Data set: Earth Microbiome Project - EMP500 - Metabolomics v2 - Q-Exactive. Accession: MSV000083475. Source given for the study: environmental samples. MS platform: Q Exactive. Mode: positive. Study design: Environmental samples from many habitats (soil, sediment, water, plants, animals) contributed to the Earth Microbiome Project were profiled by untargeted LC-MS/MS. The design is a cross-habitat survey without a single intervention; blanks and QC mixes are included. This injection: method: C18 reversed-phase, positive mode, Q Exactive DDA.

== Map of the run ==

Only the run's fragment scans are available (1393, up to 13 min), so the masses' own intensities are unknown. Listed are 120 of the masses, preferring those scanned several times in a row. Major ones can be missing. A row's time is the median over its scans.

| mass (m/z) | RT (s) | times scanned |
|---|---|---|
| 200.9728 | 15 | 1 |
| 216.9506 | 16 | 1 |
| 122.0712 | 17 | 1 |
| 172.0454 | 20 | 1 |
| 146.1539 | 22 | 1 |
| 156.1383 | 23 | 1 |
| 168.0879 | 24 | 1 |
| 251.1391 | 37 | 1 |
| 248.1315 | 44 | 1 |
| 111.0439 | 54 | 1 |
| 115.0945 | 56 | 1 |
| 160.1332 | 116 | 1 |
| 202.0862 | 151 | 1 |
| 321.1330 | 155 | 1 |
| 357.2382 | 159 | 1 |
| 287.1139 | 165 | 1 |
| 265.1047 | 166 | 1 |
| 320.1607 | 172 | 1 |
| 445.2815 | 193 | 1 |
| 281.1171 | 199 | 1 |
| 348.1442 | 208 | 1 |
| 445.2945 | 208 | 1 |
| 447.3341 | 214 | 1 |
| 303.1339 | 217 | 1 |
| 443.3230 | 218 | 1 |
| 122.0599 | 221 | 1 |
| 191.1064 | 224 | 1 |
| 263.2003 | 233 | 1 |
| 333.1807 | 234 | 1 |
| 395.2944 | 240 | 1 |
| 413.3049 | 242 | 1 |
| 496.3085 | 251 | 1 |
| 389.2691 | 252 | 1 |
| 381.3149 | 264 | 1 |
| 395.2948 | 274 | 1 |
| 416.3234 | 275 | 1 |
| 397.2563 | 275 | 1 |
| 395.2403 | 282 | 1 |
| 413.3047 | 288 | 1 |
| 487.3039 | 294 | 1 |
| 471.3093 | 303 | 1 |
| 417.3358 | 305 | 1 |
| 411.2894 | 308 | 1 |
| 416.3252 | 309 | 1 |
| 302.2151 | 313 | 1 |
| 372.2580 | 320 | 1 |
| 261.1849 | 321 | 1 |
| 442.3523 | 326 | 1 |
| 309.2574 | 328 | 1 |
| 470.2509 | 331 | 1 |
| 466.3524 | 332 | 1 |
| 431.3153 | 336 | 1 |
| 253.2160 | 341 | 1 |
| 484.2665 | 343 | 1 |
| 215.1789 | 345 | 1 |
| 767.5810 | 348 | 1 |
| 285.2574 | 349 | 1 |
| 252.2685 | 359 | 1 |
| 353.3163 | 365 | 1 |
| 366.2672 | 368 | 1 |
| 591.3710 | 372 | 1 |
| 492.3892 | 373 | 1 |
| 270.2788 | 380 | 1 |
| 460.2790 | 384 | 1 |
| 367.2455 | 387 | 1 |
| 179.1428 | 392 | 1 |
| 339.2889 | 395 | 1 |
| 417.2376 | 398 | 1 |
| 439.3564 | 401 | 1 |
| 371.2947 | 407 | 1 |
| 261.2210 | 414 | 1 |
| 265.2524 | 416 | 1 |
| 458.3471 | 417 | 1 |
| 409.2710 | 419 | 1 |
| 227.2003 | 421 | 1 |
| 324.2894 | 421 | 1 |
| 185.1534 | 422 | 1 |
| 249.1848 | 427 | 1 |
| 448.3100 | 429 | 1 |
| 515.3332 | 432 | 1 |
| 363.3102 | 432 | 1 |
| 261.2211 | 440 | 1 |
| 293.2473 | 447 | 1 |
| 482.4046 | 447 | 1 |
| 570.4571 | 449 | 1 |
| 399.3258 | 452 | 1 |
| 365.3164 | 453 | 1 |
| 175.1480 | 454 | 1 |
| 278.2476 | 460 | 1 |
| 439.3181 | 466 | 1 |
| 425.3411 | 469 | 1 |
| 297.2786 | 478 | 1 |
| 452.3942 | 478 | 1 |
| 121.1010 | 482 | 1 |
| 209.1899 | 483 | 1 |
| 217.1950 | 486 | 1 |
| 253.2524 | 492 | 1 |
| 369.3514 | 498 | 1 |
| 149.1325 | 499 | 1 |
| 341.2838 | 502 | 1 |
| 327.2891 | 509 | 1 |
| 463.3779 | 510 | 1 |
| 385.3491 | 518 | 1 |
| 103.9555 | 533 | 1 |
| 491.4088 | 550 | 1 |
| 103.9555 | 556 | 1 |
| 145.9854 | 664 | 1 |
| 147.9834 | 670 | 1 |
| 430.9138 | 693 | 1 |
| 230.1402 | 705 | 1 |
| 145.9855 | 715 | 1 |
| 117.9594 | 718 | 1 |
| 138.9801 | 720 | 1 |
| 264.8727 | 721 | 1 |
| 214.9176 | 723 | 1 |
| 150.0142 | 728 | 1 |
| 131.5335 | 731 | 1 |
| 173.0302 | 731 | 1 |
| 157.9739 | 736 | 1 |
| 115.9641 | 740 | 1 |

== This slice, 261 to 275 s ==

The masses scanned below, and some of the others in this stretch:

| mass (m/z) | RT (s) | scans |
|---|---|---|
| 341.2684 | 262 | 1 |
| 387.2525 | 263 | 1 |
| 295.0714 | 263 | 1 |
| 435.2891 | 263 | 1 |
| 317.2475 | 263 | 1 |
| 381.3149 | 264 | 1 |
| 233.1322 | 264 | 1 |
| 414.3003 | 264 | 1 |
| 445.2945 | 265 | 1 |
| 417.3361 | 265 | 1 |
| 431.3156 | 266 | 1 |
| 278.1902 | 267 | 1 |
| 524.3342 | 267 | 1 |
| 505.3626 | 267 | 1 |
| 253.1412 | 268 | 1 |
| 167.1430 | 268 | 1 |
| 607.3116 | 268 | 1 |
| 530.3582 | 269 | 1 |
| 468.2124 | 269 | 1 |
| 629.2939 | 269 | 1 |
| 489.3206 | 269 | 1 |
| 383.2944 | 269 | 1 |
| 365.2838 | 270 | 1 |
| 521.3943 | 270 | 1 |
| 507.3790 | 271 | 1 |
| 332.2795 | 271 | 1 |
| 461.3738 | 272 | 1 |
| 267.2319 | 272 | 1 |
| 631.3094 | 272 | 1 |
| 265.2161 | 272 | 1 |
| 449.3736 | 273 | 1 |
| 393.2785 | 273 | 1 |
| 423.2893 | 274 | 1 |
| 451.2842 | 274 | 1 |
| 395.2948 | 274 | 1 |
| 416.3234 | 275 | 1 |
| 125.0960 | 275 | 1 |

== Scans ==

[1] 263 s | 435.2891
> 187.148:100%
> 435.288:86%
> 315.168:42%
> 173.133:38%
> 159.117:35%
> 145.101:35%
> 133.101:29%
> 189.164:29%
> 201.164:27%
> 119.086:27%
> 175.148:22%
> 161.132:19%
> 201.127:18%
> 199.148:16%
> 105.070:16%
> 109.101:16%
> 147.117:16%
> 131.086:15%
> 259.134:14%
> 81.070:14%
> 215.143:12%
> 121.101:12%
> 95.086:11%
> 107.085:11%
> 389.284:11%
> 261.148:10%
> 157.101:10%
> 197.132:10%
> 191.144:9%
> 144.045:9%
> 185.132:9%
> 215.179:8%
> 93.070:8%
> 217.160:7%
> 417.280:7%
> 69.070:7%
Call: Composition C29H39O3+; not identified further.
Peaks:
69.070 C5H9+
81.070 C6H9+
93.070 C7H9+
95.086 C7H11+
105.070 C8H9+
107.085 C8H11+
109.101 C8H13+
119.086 C9H11+
131.086 C10H11+
133.101 C10H13+
145.101 C11H13+
147.117 C11H15+
157.101 C12H13+
159.117 C12H15+
161.132 C12H17+
173.133 C13H17+
175.148 C13H19+
185.132 C14H17+
187.148 C14H19+
189.164 C14H21+
191.144 C13H19O+
197.132 C15H17+
199.148 C15H19+
201.127 C14H17O+
201.164 C15H21+
215.143 C15H19O+
215.179 C16H23+
217.160 C15H21O+
261.148 C16H21O3+
389.284 C28H37O+ (CH2O2 lost)
435.288 C29H39O3+ precursor

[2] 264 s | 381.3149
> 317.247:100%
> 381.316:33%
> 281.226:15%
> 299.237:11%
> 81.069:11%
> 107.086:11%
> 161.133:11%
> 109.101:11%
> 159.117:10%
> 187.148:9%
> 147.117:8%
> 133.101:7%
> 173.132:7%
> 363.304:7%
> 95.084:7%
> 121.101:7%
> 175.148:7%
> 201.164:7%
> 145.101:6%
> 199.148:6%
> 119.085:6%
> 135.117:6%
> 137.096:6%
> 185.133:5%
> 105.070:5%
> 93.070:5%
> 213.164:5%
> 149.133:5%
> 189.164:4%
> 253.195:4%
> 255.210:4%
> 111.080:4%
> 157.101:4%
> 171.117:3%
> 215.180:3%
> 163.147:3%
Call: Best ion formula, uncertain: C27H41O+. May be an in-source fragment.

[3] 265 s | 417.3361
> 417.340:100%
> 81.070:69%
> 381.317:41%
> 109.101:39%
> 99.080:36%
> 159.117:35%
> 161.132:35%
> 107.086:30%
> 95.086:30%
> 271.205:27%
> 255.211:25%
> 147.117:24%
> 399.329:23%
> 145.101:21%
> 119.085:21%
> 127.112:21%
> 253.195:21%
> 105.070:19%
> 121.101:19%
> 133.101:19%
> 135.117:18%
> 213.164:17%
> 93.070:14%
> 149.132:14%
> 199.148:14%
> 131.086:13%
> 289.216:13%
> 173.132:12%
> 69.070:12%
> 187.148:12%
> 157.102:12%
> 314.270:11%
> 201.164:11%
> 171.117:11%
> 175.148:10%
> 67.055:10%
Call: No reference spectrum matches. No confident formula. By mass alone: 173.132 C13H17+, 171.117 C13H15+, 161.132 C12H17+, 159.117 C12H15+, 157.102 C12H13+, 149.132 C11H17+, 147.117 C11H15+, 145.101 C11H13+, 133.101 C10H13+, 131.086 C10H11+, 127.112 C8H15O+, 119.085 C9H11+, 109.101 C8H13+, 107.086 C8H11+, 105.070 C8H9+, 99.080 C6H11O+, 95.086 C7H11+, 93.070 C7H9+, 81.070 C6H9+, 69.070 C5H9+, 67.055 C5H7+.

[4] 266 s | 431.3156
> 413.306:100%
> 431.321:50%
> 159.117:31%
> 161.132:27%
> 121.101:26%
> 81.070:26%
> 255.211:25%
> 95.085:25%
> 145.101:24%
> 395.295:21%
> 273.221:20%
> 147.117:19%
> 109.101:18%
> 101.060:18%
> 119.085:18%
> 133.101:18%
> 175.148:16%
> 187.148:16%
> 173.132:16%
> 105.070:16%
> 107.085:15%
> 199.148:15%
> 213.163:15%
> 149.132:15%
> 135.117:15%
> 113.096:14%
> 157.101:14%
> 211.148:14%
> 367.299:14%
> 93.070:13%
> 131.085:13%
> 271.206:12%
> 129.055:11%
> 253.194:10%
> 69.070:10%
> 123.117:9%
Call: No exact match. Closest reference: Muricholic acid, CC(CCC(=O)O)C1CCC2C3C(O)C(O)C4CC(O)CCC4(C)C3CCC12C ([M+H-2H2O]+ 373.2737), shifted by +58.0419 (+C3H6O). That gives C27H43O4+. The scaffold is a hypothesis.
Peaks:
81.070 C6H9+
93.070 C7H9+
95.085 C7H11+
101.060 C5H9O2+
105.070 C8H9+
107.085 C8H11+
109.101 C8H13+
113.096 C7H13O+
119.085 C9H11+
131.085 C10H11+
133.101 C10H13+
145.101 C11H13+
147.117 C11H15+
149.132 C11H17+
157.101 C12H13+
159.117 C12H15+
161.132 C12H17+
173.132 C13H17+
175.148 C13H19+
187.148 C14H19+
199.148 C15H19+
213.163 C16H21+
255.211 C19H27+
271.206 C19H27O+
273.221 C19H29O+
395.295 C27H39O2+ (2 H2O lost)
413.306 C27H41O3+ (H2O lost)

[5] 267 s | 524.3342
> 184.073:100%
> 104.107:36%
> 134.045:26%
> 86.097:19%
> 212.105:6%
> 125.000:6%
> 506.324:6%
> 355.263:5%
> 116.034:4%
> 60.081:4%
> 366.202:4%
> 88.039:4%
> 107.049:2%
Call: Likely formula C25H50NO8P ([M+H]+, ion C25H51NO8P+). Class: Glycerophospholipids.
Peaks:
60.081 C3H10N+
86.097 C5H12N+
104.107 C5H14NO+
116.034 C4H6NO3+
125.000 C2H6O4P+
134.045 C4H8NO4+
184.073 C5H15NO4P+
212.105 C7H19NO4P+
355.263 C24H35O2+
506.324 C25H49NO7P+ (H2O lost)

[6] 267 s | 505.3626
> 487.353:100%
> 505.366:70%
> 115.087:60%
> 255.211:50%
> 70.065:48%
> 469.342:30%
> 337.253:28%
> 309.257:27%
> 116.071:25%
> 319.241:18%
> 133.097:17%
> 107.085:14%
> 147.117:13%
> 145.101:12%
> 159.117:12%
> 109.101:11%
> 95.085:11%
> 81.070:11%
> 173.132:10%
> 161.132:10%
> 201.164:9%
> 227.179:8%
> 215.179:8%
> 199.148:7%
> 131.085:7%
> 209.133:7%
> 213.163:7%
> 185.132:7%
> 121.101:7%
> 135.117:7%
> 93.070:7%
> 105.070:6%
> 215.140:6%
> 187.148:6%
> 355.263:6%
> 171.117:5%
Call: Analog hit: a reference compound | CC(CCC(=O)O)C1CCC2C3C(O)CC4CC(N5CCCC5C(=O)O)CCC4(C)C3CC(O)C12C | [M+H]+ | delta -0.9840 | +HN -O. Formula C29H48N2O5, [M+H]+. The scaffold is a hypothesis.
Peaks:
70.065 C4H8N+
81.070 C6H9+
93.070 C7H9+
95.085 C7H11+
105.070 C8H9+
107.085 C8H11+
109.101 C8H13+
115.087 C5H11N2O+
116.071 C5H10NO2+
131.085 C10H11+
133.097 C5H13N2O2+
145.101 C11H13+
147.117 C11H15+
159.117 C12H15+
161.132 C12H17+
171.117 C13H15+
173.132 C13H17+
185.132 C14H17+
187.148 C14H19+
199.148 C15H19+
209.133 C16H17+
213.163 C16H21+
227.179 C17H23+
355.263 C24H35O2+
469.342 C29H45N2O3+ (2 H2O lost)
487.353 C29H47N2O4+ (H2O lost)
505.366 C29H49N2O5+ precursor

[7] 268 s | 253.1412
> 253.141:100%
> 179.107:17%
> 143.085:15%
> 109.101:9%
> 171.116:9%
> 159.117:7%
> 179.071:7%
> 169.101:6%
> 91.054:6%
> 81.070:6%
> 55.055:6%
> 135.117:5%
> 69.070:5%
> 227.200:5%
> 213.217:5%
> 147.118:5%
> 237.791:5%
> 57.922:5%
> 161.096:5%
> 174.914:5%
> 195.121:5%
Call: Best ion formula, uncertain: C12H22NaO4+. A better scan would help confirm this.
Possible structures for C12H22O4 [M+Na]+ (probability):
Dodecanedioic acid, O=C(O)CCCCCCCCCCC(=O)O: 0.18
not listed: 0.82
Peaks:
55.055 C4H7+
69.070 C5H9+
81.070 C6H9+
91.054 C7H7+
109.101 C8H13+
143.085 C11H11+
147.118 C11H15+
159.117 C12H15+
161.096 C11H13O+
179.107 C11H15O2+
253.141 C12H22NaO4+ precursor

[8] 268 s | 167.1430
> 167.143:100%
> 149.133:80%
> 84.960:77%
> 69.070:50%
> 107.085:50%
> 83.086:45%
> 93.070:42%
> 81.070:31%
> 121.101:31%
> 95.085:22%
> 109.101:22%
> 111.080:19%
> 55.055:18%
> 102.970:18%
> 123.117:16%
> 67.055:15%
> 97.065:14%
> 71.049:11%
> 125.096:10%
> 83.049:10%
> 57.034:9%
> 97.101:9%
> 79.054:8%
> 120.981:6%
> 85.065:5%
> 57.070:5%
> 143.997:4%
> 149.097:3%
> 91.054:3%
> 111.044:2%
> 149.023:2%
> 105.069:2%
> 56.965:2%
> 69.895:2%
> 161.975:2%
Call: A weak lead: FA 11:1, C11H20O2, [M+H-H2O]+.
Peaks:
55.055 C4H7+
57.034 C3H5O+
57.070 C4H9+
67.055 C5H7+
69.070 C5H9+ (C6H10O lost)
71.049 C4H7O+ (C7H12 lost)
79.054 C6H7+ (C5H12O lost)
81.070 C6H9+ (C5H10O lost)
83.049 C5H7O+ (C6H12 lost)
83.086 C6H11+ (C5H8O lost)
85.065 C5H9O+ (C6H10 lost)
93.070 C7H9+ (C4H10O lost)
95.085 C7H11+ (C4H8O lost)
97.065 C6H9O+ (C5H10 lost)
97.101 C7H13+ (C4H6O lost)
107.085 C8H11+ (C3H8O lost)
109.101 C8H13+ (C3H6O lost)
111.080 C7H11O+ (C4H8 lost)
123.117 C9H15+ (C2H4O lost)
125.096 C8H13O+ (C3H6 lost)
149.133 C11H17+ (H2O lost)
167.143 C11H19O+ precursor

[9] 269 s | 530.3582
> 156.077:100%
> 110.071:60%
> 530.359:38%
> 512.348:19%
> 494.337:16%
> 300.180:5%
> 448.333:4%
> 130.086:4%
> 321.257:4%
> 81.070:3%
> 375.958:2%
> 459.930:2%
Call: Likely His-CDCA, CC(CCC(=O)NC(Cc1cnc[nH]1)C(=O)O)C1CCC2C3C(O)CC4CC(O)CCC4(C)C3CCC12C or a close isomer (C30H47N3O5, [M+H]+). Class: Steroids and steroid derivatives.
Peaks:
110.071 C5H8N3+
156.077 C6H10N3O2+
300.180 C15H26NO5+
448.333 C29H42N3O+
494.337 C30H44N3O3+ (2 H2O lost)
512.348 C30H46N3O4+ (H2O lost)
530.359 C30H48N3O5+ precursor

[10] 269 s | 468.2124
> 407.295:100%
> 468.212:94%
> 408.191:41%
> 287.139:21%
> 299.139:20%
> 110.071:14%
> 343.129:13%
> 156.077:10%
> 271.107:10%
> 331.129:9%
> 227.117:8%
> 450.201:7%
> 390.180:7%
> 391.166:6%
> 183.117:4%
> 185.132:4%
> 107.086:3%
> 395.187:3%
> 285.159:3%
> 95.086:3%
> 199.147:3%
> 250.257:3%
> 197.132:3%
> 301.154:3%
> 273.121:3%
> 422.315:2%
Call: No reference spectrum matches. No confident formula. Mass differences fit C2H4O2 to 408.191. By mass alone: 156.077 C6H10N3O2+, 110.071 C5H8N3+.

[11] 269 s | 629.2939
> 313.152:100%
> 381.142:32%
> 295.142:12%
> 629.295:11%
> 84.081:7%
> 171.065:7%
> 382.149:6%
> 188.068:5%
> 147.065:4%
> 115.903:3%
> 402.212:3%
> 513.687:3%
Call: Likely formula C33H42N4O7 ([M+Na]+, ion C33H42N4NaO7+). Class: Tetrapyrroles and derivatives.
Peaks:
84.081 C5H10N+
147.065 C6H11O4+
171.065 C8H11O4+
188.068 C9H11NNaO2+
295.142 C16H20N2NaO2+
313.152 C16H22N2NaO3+
381.142 C19H22N2NaO5+
629.295 C33H42N4NaO7+ precursor

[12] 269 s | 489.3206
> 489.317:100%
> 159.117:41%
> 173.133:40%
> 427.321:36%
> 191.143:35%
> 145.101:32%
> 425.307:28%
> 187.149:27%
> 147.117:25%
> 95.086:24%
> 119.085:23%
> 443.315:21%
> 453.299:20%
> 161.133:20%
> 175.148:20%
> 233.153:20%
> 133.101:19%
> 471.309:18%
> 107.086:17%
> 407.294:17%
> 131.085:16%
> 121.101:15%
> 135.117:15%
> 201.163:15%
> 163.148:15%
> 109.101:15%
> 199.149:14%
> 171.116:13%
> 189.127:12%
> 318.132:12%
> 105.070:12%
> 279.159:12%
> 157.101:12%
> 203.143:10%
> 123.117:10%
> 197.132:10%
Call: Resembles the [M+H-H2O]+ spectrum of Arjungenin (CC1(C)CCC2(C(=O)O)CCC3(C)C(=CCC4C5(C)CC(O)C(O)C(C)(CO)C5CCC43C)C2C1O, m/z 487.3418); the precursor differs by +O -CH2. Ion formula C29H45O6+. Treat the relationship as a lead only.
Peaks:
95.086 C7H11+
105.070 C8H9+
109.101 C8H13+
119.085 C9H11+
123.117 C9H15+
131.085 C10H11+
133.101 C10H13+
145.101 C11H13+
147.117 C11H15+
157.101 C12H13+
159.117 C12H15+
161.133 C12H17+
163.148 C12H19+
171.116 C13H15+
173.133 C13H17+
175.148 C13H19+
187.149 C14H19+
189.127 C13H17O+
191.143 C13H19O+
197.132 C15H17+
199.149 C15H19+
201.163 C15H21+
203.143 C14H19O+
407.294 C28H39O2+
443.315 C28H43O4+ (CH2O2 lost)
453.299 C29H41O4+ (2 H2O lost)
489.317 C29H45O6+ precursor

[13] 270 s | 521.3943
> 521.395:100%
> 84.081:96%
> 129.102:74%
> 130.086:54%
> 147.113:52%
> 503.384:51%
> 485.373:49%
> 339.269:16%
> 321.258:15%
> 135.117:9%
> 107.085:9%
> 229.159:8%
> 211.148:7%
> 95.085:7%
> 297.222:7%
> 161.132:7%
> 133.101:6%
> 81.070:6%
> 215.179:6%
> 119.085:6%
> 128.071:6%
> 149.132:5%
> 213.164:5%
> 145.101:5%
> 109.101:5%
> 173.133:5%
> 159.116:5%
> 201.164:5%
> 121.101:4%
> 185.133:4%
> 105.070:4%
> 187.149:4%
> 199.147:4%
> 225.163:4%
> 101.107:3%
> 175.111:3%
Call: Likely formula C30H52N2O5 ([M+H]+, ion C30H53N2O5+). Class: Steroids and steroid derivatives.
Peaks:
81.070 C6H9+
84.081 C5H10N+
95.085 C7H11+
105.070 C8H9+
107.085 C8H11+
109.101 C8H13+
119.085 C9H11+
128.071 C6H10NO2+
129.102 C6H13N2O+
130.086 C6H12NO2+
133.101 C10H13+
145.101 C11H13+
147.113 C6H15N2O2+
149.132 C11H17+
159.116 C12H15+
161.132 C12H17+
173.133 C13H17+
185.133 C14H17+
187.149 C14H19+
201.164 C15H21+
211.148 C16H19+
213.164 C16H21+
215.179 C16H23+
229.159 C16H21O+
485.373 C30H49N2O3+ (2 H2O lost)
503.384 C30H51N2O4+ (H2O lost)
521.395 C30H53N2O5+ precursor

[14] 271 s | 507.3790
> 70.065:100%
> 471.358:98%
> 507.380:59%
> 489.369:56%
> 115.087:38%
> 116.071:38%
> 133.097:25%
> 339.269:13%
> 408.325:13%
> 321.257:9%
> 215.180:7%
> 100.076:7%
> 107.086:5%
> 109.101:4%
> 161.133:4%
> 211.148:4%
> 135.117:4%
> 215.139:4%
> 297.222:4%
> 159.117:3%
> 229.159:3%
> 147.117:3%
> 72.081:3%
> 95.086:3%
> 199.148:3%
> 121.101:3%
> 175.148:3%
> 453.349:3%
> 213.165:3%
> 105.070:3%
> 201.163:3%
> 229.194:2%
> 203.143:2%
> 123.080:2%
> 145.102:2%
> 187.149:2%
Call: Likely formula C29H50N2O5 ([M+H]+, ion C29H51N2O5+). Class: Steroids and steroid derivatives.
Peaks:
70.065 C4H8N+
100.076 C5H10NO+
107.086 C8H11+
109.101 C8H13+
115.087 C5H11N2O+
116.071 C5H10NO2+
133.097 C5H13N2O2+
161.133 C12H17+
215.180 C16H23+
408.325 C28H42NO+
471.358 C29H47N2O3+ (2 H2O lost)
489.369 C29H49N2O4+ (H2O lost)
507.380 C29H51N2O5+ precursor

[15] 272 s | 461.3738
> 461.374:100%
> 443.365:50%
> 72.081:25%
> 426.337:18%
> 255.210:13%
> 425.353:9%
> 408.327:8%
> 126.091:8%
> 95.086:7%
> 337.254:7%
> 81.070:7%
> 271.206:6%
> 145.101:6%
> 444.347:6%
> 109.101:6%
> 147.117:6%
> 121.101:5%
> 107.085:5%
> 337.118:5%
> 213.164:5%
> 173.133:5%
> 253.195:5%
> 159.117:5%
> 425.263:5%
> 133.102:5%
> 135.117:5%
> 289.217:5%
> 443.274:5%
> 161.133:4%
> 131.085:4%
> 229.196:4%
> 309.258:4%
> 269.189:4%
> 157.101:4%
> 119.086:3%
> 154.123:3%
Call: Likely formula C28H48N2O3 ([M+H]+, ion C28H49N2O3+).
Possible structures for C28H48N2O3 [M+H]+ (probability):
CC(=CCC(=O)NCCCCN)C1CCC2C3C(O)CC4CC(O)CCC4(C)C3CCC12C (in silico): 0.18
not listed: 0.82
Peaks:
72.081 C4H10N+
81.070 C6H9+
95.086 C7H11+
107.085 C8H11+
109.101 C8H13+
119.086 C9H11+
126.091 C7H12NO+
131.085 C10H11+
133.102 C10H13+
145.101 C11H13+
147.117 C11H15+
154.123 C9H16NO+
157.101 C12H13+
159.117 C12H15+
161.133 C12H17+
173.133 C13H17+
213.164 C16H21+
229.196 C17H25+
253.195 C19H25+
255.210 C19H27+
271.206 C19H27O+
289.217 C19H29O2+
425.353 C28H45N2O+ (2 H2O lost)
426.337 C28H44NO2+ (H2O + NH3 lost)
444.347 C28H46NO3+ (NH3 lost)
461.374 C28H49N2O3+ precursor

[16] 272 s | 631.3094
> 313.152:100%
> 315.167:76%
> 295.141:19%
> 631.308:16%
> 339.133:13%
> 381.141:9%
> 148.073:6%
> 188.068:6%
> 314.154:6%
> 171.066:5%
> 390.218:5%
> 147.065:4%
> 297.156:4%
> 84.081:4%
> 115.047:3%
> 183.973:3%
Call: Best ion formula, uncertain: C33H44N4NaO7+.
Peaks:
147.065 C6H11O4+
148.073 C7H11NNaO+
188.068 C9H11NNaO2+
295.141 C13H19N4O4+
297.156 C13H21N4O4+
313.152 C16H22N2NaO3+
315.167 C16H24N2NaO3+
339.133 C19H19N2O4+
631.308 C33H44N4NaO7+ precursor

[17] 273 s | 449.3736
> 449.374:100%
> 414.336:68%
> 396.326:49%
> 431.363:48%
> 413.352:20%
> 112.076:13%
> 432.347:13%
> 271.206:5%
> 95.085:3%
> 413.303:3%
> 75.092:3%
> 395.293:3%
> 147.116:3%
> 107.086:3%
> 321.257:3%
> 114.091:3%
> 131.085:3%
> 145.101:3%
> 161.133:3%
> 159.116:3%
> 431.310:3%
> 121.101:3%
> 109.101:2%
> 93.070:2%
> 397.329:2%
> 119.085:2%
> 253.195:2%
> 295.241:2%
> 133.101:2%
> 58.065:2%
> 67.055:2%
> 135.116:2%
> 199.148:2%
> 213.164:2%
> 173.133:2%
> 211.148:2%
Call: Likely formula C27H48N2O3 ([M+H]+, ion C27H49N2O3+). Class: Steroids and steroid derivatives.
Possible structures for C27H48N2O3 [M+H]+ (probability):
CC(CCC(=O)NCCCN)C1CCC2C3CCC4CC(O)CCC4(C)C3CC(O)C12C (in silico): 0.10
CC(CCC(=O)NCCCN)C1CCC2C3C(O)CC4CCCCC4(C)C3CC(O)C12C (in silico): 0.09
not listed: 0.81
Peaks:
75.092 C3H11N2+
95.085 C7H11+
107.086 C8H11+
112.076 C6H10NO+
114.091 C6H12NO+
147.116 C11H15+
321.257 C24H33+
396.326 C27H42NO+ (2 H2O + NH3 lost)
413.352 C27H45N2O+ (2 H2O lost)
414.336 C27H44NO2+ (H2O + NH3 lost)
431.363 C27H47N2O2+ (H2O lost)
432.347 C27H46NO3+ (NH3 lost)
449.374 C27H49N2O3+ precursor

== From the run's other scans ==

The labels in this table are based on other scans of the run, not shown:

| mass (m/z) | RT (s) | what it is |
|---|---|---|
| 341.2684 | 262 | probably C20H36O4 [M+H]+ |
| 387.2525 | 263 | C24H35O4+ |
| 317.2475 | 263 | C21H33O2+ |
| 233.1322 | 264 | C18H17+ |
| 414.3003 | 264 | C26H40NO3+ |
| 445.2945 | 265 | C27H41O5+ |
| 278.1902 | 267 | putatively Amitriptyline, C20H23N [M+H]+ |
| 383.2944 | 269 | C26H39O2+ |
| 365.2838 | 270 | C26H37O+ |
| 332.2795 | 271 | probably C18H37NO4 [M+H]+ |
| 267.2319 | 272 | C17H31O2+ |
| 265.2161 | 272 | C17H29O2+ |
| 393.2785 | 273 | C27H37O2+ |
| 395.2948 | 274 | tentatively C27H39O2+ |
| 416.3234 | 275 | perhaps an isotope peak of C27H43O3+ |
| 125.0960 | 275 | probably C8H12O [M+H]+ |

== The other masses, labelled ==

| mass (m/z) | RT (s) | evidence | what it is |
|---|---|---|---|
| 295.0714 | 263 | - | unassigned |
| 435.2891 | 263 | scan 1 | C29H39O3+ |
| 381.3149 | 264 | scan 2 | tentatively C27H41O+ |
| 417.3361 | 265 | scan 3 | unassigned |
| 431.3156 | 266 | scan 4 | C27H43O4+ |
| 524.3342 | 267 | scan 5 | probably C25H50NO8P [M+H]+ |
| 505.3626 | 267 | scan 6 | probably C29H48N2O5 [M+H]+ |
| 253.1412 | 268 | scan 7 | tentatively C12H22NaO4+ |
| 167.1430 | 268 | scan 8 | tentatively FA 11:1, C11H20O2 [M+H-H2O]+ |
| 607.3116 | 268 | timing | probably [M+H]+ of the molecule that gives 629.2939 (C33H42N4O7) |
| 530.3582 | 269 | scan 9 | likely His-CDCA or an isomer, C30H47N3O5 [M+H]+ |
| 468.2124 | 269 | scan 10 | unassigned |
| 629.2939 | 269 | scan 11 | probably C33H42N4O7 [M+Na]+ |
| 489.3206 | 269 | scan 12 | C29H45O6+ |
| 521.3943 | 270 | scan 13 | probably C30H52N2O5 [M+H]+ |
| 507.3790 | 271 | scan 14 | probably C29H50N2O5 [M+H]+ |
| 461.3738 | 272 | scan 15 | probably C28H48N2O3 [M+H]+ |
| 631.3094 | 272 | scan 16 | tentatively C33H44N4NaO7+ |
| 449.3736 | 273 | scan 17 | probably C27H48N2O3 [M+H]+ |
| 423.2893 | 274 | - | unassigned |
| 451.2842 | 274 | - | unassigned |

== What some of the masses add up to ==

- At 269 s, 2 masses probably come from one molecule, C33H42N4O7: 629.2939 [M+Na]+ and 607.3116 [M+H]+.